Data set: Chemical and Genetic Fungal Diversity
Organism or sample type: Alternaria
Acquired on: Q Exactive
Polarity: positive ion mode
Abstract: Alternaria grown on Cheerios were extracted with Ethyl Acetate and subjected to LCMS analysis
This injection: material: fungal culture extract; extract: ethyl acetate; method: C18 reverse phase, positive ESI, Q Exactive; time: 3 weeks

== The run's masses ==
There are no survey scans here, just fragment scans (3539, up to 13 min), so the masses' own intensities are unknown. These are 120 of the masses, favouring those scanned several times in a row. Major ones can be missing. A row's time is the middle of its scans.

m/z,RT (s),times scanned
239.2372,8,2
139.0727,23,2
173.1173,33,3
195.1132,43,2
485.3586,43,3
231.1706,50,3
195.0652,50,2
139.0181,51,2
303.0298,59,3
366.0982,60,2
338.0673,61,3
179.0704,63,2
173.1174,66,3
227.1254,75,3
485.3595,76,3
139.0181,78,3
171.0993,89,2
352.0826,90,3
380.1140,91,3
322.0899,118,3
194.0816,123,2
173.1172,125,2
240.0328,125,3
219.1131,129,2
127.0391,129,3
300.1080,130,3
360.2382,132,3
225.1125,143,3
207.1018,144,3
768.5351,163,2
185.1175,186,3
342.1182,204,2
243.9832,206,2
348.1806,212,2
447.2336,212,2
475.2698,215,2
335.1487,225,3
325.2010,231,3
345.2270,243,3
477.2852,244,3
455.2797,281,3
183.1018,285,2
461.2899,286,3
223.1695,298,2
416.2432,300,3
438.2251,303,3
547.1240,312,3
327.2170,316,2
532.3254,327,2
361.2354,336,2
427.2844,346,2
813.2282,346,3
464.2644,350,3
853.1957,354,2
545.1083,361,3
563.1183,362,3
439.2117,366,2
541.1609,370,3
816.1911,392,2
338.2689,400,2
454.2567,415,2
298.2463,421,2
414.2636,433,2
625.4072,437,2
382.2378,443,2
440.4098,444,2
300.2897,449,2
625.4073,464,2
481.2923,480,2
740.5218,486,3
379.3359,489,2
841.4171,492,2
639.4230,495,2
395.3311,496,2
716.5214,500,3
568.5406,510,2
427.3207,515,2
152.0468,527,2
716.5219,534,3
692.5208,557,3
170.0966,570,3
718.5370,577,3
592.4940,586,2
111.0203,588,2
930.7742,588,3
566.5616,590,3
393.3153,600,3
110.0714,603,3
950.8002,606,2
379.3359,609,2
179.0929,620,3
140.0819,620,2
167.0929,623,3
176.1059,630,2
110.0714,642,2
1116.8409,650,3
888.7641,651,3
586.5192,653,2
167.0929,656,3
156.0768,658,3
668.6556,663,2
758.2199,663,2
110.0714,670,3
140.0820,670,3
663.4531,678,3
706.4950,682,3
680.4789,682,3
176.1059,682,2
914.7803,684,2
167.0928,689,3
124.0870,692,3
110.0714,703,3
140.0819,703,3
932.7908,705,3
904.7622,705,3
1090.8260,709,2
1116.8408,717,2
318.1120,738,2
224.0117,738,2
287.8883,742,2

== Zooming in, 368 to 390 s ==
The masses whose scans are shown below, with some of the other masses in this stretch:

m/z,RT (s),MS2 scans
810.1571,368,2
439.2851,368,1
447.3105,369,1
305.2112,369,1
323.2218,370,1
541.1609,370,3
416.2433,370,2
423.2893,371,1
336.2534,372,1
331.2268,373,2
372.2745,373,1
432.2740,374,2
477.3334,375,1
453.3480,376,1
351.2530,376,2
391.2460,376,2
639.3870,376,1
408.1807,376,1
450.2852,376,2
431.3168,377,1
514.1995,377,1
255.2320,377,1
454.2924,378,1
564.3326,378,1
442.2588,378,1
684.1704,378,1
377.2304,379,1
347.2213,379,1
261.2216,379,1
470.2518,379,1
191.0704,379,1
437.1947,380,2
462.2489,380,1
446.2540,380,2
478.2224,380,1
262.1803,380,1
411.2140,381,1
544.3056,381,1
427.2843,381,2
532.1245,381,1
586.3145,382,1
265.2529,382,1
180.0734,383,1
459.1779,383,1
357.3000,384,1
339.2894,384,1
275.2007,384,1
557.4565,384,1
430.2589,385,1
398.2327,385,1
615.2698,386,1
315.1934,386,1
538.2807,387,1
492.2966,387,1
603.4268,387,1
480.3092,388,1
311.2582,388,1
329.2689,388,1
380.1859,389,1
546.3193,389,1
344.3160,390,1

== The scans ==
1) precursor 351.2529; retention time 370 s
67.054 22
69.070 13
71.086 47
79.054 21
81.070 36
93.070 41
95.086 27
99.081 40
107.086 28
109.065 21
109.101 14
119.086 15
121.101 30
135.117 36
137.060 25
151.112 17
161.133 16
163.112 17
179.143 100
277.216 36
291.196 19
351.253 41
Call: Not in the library, but it fragments like FA 18:3;O offset by +56.0262 = +C3H4O. So [M+H]+ of C21H34O4.
Assigned peaks: 351.253 C21H35O4+ precursor; 291.196 C18H27O3+; 277.216 C18H29O2+; 179.143 C12H19O+; 163.112 C11H15O+; 161.133 C12H17+; 151.112 C10H15O+; 135.117 C10H15+; 119.086 C9H11+; 109.101 C8H13+; 109.065 C7H9O+; 107.086 C8H11+; 99.081 C6H11O+; 95.086 C7H11+; 93.070 C7H9+; 81.070 C6H9+; 79.054 C6H7+; 71.086 C5H11+; 69.070 C5H9+; 67.054 C5H7+

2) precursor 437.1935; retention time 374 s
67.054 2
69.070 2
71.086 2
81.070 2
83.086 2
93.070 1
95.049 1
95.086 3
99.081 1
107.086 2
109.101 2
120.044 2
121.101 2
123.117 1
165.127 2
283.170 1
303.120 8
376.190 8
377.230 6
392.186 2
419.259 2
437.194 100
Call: Ion C24H30NaO6+, likely [M+Na]+ of C24H30O6; structure open. A better scan would help confirm this.
Candidates for C24H30O6 [M+Na]+, with the chance of each: Dimethyldibenzylidene sorbitol, Cc1ccc(C2OC3COC(c4ccc(C)c(C)c4)OC3C(C(O)CO)O2)cc1C 0.21; CCc1ccc(C2OC3COC(c4ccc(CC)cc4)OC3C(C(O)CO)O2)cc1 0.05; Cc1ccc(C2OC3COC(c4ccc(C)cc4C)OC3C(C(O)CO)O2)c(C)c1 0.04; Cc1ccc(C2OCC(C3OC(c4ccc(C)c(C)c4)OC3C(O)CO)O2)cc1C 0.04; not listed 0.66
Assigned peaks: 437.194 C24H30NaO6+ precursor; 303.120 C15H20NaO5+; 283.170 C19H23O2+; 165.127 C11H17O+; 123.117 C9H15+; 109.101 C8H13+; 107.086 C8H11+; 99.081 C6H11O+; 95.086 C7H11+; 95.049 C6H7O+; 93.070 C7H9+; 83.086 C6H11+; 81.070 C6H9+; 71.086 C5H11+; 69.070 C5H9+; 67.054 C5H7+

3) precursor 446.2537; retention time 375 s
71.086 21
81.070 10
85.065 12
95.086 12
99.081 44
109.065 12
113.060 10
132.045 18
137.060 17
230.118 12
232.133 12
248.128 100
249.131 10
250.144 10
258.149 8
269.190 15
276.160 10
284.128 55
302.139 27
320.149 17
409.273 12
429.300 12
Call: Ion C25H36NO6+, likely [M+H]+ of C25H35NO6; structure open.
Assigned peaks: 320.149 C17H22NO5+; 302.139 C17H20NO4+; 284.128 C17H18NO3+; 276.160 C16H22NO3+; 269.190 C19H25O+; 258.149 C16H20NO2+; 250.144 C14H20NO3+; 248.128 C14H18NO3+; 232.133 C14H18NO2+; 230.118 C14H16NO2+; 137.060 C8H9O2+; 132.045 C8H6NO+; 113.060 C6H9O2+; 109.065 C7H9O+; 99.081 C6H11O+; 95.086 C7H11+; 85.065 C5H9O+; 81.070 C6H9+; 71.086 C5H11+

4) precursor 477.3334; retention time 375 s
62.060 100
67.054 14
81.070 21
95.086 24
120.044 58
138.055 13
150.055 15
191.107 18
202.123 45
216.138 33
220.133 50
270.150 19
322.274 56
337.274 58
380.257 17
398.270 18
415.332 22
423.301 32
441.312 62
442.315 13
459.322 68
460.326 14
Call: Ion C27H45N2O5+, likely [M+H]+ of C27H44N2O5; structure open.
Assigned peaks: 459.322 C27H43N2O4+; 441.312 C27H41N2O3+; 423.301 C27H39N2O2+; 415.332 C26H43N2O2+; 398.270 C25H36NO3+; 380.257 C22H36O5+•; 337.274 C21H37O3+; 322.274 C20H36NO2+; 220.133 C13H18NO2+; 216.138 C14H18NO+; 202.123 C13H16NO+; 191.107 C12H15O2+; 150.055 C8H8NO2+; 138.055 C7H8NO2+; 120.044 C7H6NO+; 95.086 C7H11+; 81.070 C6H9+; 67.054 C5H7+; 62.060 C2H8NO+

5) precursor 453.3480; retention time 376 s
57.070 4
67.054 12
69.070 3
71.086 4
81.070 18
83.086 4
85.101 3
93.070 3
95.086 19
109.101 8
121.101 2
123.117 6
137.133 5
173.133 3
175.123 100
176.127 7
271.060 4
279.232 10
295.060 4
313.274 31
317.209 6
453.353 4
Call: Tentative composition C29H45N2O2+. A better scan would help confirm this.
Assigned peaks: 453.353 C29H45N2O2+ precursor; 279.232 C18H31O2+; 175.123 C11H15N2+; 137.133 C10H17+; 123.117 C9H15+; 109.101 C8H13+; 95.086 C7H11+; 81.070 C6H9+; 71.086 C5H11+; 67.054 C5H7+; 57.070 C4H9+

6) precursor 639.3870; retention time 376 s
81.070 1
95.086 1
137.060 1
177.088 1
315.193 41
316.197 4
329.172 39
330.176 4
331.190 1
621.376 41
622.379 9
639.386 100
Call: Ion C36H56NaO8+, likely [M+Na]+ of C36H56O8; structure open.
Assigned peaks: 639.386 C36H56NaO8+ precursor; 621.376 C36H54NaO7+; 329.172 C18H26NaO4+; 315.193 C18H28NaO3+

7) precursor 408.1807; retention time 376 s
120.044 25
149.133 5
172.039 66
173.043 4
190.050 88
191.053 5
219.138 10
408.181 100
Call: Tentative composition C24H26NO5+.
Assigned peaks: 408.181 C24H26NO5+ precursor; 219.138 C14H19O2+; 190.050 C10H8NO3+; 172.039 C10H6NO2+; 149.133 C11H17+; 120.044 C7H6NO+

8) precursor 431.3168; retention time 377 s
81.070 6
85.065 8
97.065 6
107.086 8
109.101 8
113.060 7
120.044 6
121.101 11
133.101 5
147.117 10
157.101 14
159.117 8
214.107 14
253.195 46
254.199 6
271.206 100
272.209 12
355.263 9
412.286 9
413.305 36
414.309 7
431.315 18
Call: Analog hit: diosgenin | CC1CCC2(OC1)OC1CC3C4CC=C5CC(O)CCC5(C)C4CCC3(C)C1C2C | [M+H]+ | delta +15.9949 | +O. So [M+H]+ of C27H42O4. The link is tentative.
Assigned peaks: 431.315 C27H43O4+ precursor; 271.206 C19H27O+; 253.195 C19H25+; 159.117 C12H15+; 157.101 C12H13+; 147.117 C11H15+; 133.101 C10H13+; 109.101 C8H13+; 107.086 C8H11+; 97.065 C6H9O+; 81.070 C6H9+

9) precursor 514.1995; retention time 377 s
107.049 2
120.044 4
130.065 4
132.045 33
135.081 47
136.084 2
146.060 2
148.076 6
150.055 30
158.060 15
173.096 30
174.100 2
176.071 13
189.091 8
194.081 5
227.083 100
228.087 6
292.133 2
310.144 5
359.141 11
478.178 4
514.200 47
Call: Fragments with one fitting formula: 135.081 C9H11O+. Candidate ion formulas, none certain: C27H33NO7P+, score 0.28.

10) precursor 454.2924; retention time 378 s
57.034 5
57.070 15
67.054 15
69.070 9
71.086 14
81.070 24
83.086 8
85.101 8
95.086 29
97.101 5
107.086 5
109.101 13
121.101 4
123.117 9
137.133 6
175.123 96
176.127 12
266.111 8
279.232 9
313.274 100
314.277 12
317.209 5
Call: [M+H]+ of LPE 16:0, C21H44NO7P (rule-based lipid annotation). Branching and the place of the chain on the backbone are not determined.
Assigned peaks: 313.274 C19H37O3+; 279.232 C18H31O2+; 137.133 C10H17+; 123.117 C9H15+; 109.101 C8H13+; 107.086 C8H11+; 97.101 C7H13+; 95.086 C7H11+; 85.101 C6H13+; 83.086 C6H11+; 81.070 C6H9+; 71.086 C5H11+; 69.070 C5H9+; 67.054 C5H7+; 57.070 C4H9+; 57.034 C3H5O+

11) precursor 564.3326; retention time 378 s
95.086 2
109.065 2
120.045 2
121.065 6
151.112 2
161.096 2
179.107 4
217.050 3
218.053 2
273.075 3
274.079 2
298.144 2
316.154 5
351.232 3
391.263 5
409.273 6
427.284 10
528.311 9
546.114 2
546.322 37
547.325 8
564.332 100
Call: Tentative composition C34H46NO6+.
Assigned peaks: 564.332 C34H46NO6+ precursor; 546.322 C34H44NO5+; 528.311 C34H42NO4+; 427.284 C27H39O4+; 409.273 C27H37O3+; 391.263 C27H35O2+; 351.232 C24H31O2+; 316.154 C18H22NO4+; 298.144 C18H20NO3+; 273.075 C15H13O5+; 217.050 C12H9O4+; 179.107 C11H15O2+; 161.096 C11H13O+; 151.112 C10H15O+; 121.065 C8H9O+; 120.045 C7H6NO+; 109.065 C7H9O+; 95.086 C7H11+

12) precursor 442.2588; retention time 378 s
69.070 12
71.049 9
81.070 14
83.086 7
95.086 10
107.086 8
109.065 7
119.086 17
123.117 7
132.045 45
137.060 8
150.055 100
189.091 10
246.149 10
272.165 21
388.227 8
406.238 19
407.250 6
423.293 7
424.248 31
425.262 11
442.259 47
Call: The ion is C26H36NO5+.
Assigned peaks: 442.259 C26H36NO5+ precursor; 424.248 C26H34NO4+; 406.238 C26H32NO3+; 388.227 C26H30NO2+; 272.165 C17H22NO2+; 246.149 C15H20NO2+; 189.091 C12H13O2+; 150.055 C8H8NO2+; 137.060 C8H9O2+; 132.045 C8H6NO+; 123.117 C9H15+; 119.086 C9H11+; 109.065 C7H9O+; 107.086 C8H11+; 95.086 C7H11+; 83.086 C6H11+; 81.070 C6H9+; 71.049 C4H7O+; 69.070 C5H9+

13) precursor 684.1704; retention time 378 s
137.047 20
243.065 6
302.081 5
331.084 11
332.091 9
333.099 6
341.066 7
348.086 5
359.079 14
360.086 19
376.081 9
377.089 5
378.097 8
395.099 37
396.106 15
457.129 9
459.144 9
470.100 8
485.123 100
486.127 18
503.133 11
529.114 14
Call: Candidate ion formulas, none certain: C36H30NO13+, score 0.28.

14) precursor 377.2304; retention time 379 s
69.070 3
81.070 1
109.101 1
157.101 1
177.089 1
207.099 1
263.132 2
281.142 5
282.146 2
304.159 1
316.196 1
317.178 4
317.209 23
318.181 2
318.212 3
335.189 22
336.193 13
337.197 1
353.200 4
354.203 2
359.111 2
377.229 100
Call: The ion is C20H34NaO5+. A better scan would help confirm this.

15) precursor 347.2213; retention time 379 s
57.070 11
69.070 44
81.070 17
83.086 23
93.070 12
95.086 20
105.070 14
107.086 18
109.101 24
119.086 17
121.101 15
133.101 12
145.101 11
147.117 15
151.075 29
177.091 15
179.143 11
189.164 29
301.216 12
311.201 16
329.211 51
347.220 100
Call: Ion C21H31O4+, likely [M+H]+ of C21H30O4; structure open.
Assigned peaks: 347.220 C21H31O4+ precursor; 329.211 C21H29O3+; 311.201 C21H27O2+; 301.216 C20H29O2+; 189.164 C14H21+; 179.143 C12H19O+; 177.091 C11H13O2+; 151.075 C9H11O2+; 147.117 C11H15+; 145.101 C11H13+; 133.101 C10H13+; 119.086 C9H11+; 109.101 C8H13+; 107.086 C8H11+; 105.070 C8H9+; 95.086 C7H11+; 93.070 C7H9+; 83.086 C6H11+; 81.070 C6H9+; 69.070 C5H9+; 57.070 C4H9+

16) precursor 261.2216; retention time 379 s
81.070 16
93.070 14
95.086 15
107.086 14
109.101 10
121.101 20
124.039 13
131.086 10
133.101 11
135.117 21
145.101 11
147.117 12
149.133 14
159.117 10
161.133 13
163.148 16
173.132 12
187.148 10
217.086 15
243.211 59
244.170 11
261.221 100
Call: The ion is C18H29O+.
Assigned peaks: 261.221 C18H29O+ precursor; 243.211 C18H27+; 187.148 C14H19+; 173.132 C13H17+; 163.148 C12H19+; 161.133 C12H17+; 159.117 C12H15+; 149.133 C11H17+; 147.117 C11H15+; 145.101 C11H13+; 135.117 C10H15+; 133.101 C10H13+; 131.086 C10H11+; 109.101 C8H13+; 107.086 C8H11+; 95.086 C7H11+; 93.070 C7H9+; 81.070 C6H9+

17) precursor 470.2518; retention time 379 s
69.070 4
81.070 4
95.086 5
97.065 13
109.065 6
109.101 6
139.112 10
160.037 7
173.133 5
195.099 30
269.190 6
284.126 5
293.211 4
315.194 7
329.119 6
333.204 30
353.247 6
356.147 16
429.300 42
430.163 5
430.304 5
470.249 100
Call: Fragments with one fitting formula: 173.133 C13H17+, 139.112 C9H15O+, 109.101 C8H13+, 109.065 C7H9O+, 97.065 C6H9O+, 95.086 C7H11+, 81.070 C6H9+, 69.070 C5H9+.

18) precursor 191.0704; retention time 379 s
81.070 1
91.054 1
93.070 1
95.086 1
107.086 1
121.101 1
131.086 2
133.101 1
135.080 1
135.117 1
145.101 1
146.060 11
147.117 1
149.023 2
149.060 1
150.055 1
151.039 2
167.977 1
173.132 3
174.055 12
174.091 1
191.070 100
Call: Tentative composition C11H11O3+.

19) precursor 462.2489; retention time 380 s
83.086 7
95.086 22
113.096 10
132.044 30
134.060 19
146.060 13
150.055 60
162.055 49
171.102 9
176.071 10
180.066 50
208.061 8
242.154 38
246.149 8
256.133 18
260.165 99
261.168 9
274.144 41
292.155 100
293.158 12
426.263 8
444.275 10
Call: Candidate ion formulas, none certain: C25H36NO7+, score 0.76. Assuming C25H36NO7+: fragment formulas: 292.155 C16H22NO4+, 274.144 C16H20NO3+, 260.165 C16H22NO2+, 256.133 C16H18NO2+, 246.149 C15H20NO2+, 242.154 C16H20NO+, 208.061 C10H10NO4+, 180.066 C9H10NO3+, 176.071 C10H10NO2+, 171.102 C9H15O3+, 162.055 C9H8NO2+, 150.055 C8H8NO2+, 113.096 C7H13O+, 95.086 C7H11+, 83.086 C6H11+.

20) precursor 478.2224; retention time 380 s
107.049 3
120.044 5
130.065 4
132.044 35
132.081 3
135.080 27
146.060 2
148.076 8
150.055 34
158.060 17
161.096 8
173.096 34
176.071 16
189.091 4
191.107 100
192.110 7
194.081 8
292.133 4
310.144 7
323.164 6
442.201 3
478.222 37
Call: Ion C28H32NO6+, likely [M+H]+ of C28H31NO6; structure open. Likely class: Benzene and substituted derivatives.
Candidates for C28H31NO6 [M+H]+, with the chance of each: CC(C)(c1ccc(OCC(O)CNc2ccccc2C(=O)O)cc1)c1ccc(OCC2CO2)cc1 (in silico) 0.22; not listed 0.78
Assigned peaks: 478.222 C28H32NO6+ precursor; 323.164 C21H23O3+; 310.144 C19H20NO3+; 194.081 C10H12NO3+; 191.107 C12H15O2+; 189.091 C12H13O2+; 176.071 C10H10NO2+; 173.096 C12H13O+; 161.096 C11H13O+; 158.060 C10H8NO+; 150.055 C8H8NO2+; 148.076 C9H10NO+; 135.080 C9H11O+; 132.044 C8H6NO+; 130.065 C9H8N+; 120.044 C7H6NO+

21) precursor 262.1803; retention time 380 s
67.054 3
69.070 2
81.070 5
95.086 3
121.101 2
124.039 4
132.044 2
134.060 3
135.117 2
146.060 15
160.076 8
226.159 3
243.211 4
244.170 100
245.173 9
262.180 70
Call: The ion is C16H24NO2+.
Assigned peaks: 262.180 C16H24NO2+ precursor; 244.170 C16H22NO+; 160.076 C10H10NO+; 146.060 C9H8NO+; 124.039 C6H6NO2+; 81.070 C6H9+

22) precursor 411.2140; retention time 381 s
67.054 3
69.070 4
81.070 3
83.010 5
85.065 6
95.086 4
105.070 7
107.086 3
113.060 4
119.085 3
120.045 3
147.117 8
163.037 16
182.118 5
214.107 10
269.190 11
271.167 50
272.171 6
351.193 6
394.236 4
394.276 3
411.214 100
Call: Ion C23H32NaO5+, likely [M+Na]+ of C23H32O5; structure open.
Candidates for C23H32O5 [M+Na]+, with the chance of each: Tricycloalternarene b, CC(=O)OCC(C)=CCCC(C)C1=CCC2(C)OC3=C(CC12)C(=O)C(O)CC3 0.11; not listed 0.89
Assigned peaks: 411.214 C23H32NaO5+ precursor; 351.193 C21H28NaO3+; 271.167 C16H24NaO2+; 269.190 C19H25O+; 163.037 C7H8NaO3+; 147.117 C11H15+; 119.085 C9H11+; 113.060 C6H9O2+; 107.086 C8H11+; 105.070 C8H9+; 95.086 C7H11+; 85.065 C5H9O+; 83.010 C2H4NaO2+; 81.070 C6H9+; 69.070 C5H9+; 67.054 C5H7+

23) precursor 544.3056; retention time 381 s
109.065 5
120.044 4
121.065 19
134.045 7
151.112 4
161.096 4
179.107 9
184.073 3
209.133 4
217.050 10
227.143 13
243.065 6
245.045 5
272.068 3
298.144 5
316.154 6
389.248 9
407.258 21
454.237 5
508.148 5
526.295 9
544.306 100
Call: The ion is best explained as C34H42NO5+.
Assigned peaks: 544.306 C34H42NO5+ precursor; 526.295 C34H40NO4+; 454.237 C30H32NO3+; 407.258 C27H35O3+; 389.248 C27H33O2+; 316.154 C18H22NO4+; 298.144 C18H20NO3+; 272.068 C15H12O5+•; 245.045 C13H9O5+; 243.065 C14H11O4+; 227.143 C16H19O+; 217.050 C12H9O4+; 209.133 C16H17+; 179.107 C11H15O2+; 161.096 C11H13O+; 151.112 C10H15O+; 134.045 C4H8NO4+; 121.065 C8H9O+; 120.044 C7H6NO+; 109.065 C7H9O+

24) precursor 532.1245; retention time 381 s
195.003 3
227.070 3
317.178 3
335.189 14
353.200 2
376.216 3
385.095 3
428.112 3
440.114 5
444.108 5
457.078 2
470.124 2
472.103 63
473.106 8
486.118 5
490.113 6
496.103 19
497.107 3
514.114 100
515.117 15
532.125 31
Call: Tentative composition C28H22NO10+.
Assigned peaks: 532.125 C28H22NO10+ precursor; 514.114 C28H20NO9+; 496.103 C28H18NO8+; 490.113 C26H20NO9+; 486.118 C27H20NO8+; 472.103 C26H18NO8+; 444.108 C25H18NO7+; 440.114 C26H18NO6+

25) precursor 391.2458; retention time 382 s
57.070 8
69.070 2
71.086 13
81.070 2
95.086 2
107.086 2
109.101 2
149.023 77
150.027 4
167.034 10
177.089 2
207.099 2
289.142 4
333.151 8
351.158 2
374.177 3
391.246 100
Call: Ion C21H36NaO5+, likely [M+Na]+ of C21H36O5; structure open. A better scan would help confirm this.
Assigned peaks: 391.246 C21H36NaO5+ precursor; 289.142 C15H22NaO4+; 167.034 C8H7O4+; 149.023 C8H5O3+; 71.086 C5H11+; 57.070 C4H9+

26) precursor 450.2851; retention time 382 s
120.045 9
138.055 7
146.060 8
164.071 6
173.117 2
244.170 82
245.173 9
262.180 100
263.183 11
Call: Tentative composition C25H40NO6+. A better scan would help confirm this.
Assigned peaks: 262.180 C16H24NO2+; 244.170 C16H22NO+; 164.071 C9H10NO2+; 146.060 C9H8NO+; 138.055 C7H8NO2+; 120.045 C7H6NO+

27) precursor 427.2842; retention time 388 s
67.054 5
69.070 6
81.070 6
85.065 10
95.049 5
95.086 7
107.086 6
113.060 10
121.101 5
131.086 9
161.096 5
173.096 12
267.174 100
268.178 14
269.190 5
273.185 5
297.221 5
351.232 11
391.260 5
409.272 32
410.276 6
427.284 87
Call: Ion C27H39O4+, likely [M+H]+ of C27H38O4; structure open. Likely class: Steroids and steroid derivatives.
Assigned peaks: 427.284 C27H39O4+ precursor; 351.232 C24H31O2+; 297.221 C21H29O+; 273.185 C18H25O2+; 269.190 C19H25O+; 267.174 C19H23O+; 173.096 C12H13O+; 161.096 C11H13O+; 131.086 C10H11+; 113.060 C6H9O2+; 107.086 C8H11+; 95.086 C7H11+; 95.049 C6H7O+; 85.065 C5H9O+; 81.070 C6H9+; 69.070 C5H9+; 67.054 C5H7+

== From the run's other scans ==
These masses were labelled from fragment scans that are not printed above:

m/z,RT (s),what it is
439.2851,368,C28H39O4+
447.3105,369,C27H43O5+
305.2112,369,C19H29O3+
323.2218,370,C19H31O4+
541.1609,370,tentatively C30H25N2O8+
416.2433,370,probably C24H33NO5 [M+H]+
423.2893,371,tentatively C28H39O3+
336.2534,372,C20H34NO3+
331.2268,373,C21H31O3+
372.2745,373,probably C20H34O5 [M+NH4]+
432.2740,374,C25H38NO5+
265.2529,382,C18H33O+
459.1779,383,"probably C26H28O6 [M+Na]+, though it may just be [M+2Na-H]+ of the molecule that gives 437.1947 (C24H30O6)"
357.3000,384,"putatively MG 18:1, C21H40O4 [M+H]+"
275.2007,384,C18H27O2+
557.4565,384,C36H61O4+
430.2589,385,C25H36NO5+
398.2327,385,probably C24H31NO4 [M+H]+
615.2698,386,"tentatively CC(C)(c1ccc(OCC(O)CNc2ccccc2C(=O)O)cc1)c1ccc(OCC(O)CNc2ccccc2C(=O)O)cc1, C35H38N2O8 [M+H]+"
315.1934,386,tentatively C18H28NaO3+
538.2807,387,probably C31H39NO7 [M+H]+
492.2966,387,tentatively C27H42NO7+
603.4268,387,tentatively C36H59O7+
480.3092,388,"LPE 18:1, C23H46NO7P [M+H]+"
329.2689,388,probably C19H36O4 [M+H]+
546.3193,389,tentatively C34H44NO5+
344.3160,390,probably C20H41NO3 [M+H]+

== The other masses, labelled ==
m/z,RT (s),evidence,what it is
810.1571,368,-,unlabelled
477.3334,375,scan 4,probably C27H44N2O5 [M+H]+
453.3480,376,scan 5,tentatively C29H45N2O2+
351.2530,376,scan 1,probably C21H34O4 [M+H]+
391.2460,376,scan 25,probably C21H36O5 [M+Na]+
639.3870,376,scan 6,probably C36H56O8 [M+Na]+
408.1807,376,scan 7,tentatively C24H26NO5+
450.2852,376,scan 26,tentatively C25H40NO6+
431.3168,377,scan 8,probably C27H42O4 [M+H]+
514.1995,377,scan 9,unlabelled
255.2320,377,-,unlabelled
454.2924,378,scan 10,"LPE 16:0, C21H44NO7P [M+H]+"
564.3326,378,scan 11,tentatively C34H46NO6+
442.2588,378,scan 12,C26H36NO5+
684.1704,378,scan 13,unlabelled
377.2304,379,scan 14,probably C20H34NaO5+
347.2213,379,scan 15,probably C21H30O4 [M+H]+
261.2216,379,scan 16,C18H29O+
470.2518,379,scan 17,unlabelled
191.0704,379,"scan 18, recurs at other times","tentatively C11H11O3+ (perhaps background, or a peak's tail)"
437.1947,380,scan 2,probably C24H30O6 [M+Na]+
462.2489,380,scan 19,unlabelled
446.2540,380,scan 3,probably C25H35NO6 [M+H]+
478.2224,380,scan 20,probably C28H31NO6 [M+H]+
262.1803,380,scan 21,C16H24NO2+
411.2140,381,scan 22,probably C23H32O5 [M+Na]+
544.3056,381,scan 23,C34H42NO5+
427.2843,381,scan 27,probably C27H38O4 [M+H]+
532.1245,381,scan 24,tentatively C28H22NO10+
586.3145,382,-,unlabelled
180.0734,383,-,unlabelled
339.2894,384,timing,probably [M+H-H2O]+ of the molecule that gives 357.3000 (putatively MG 18:1)
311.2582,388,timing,probably [M+H-H2O]+ of the molecule that gives 329.2689 (C19H36O4)
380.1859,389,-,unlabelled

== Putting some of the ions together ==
- At 384 s, 2 masses probably come from one molecule, putatively MG 18:1 (C21H40O4): 357.3000 [M+H]+ and 339.2894 [M+H-H2O]+.
- At 388 s, 2 masses probably come from one molecule, C19H36O4: 329.2689 [M+H]+ and 311.2582 [M+H-H2O]+.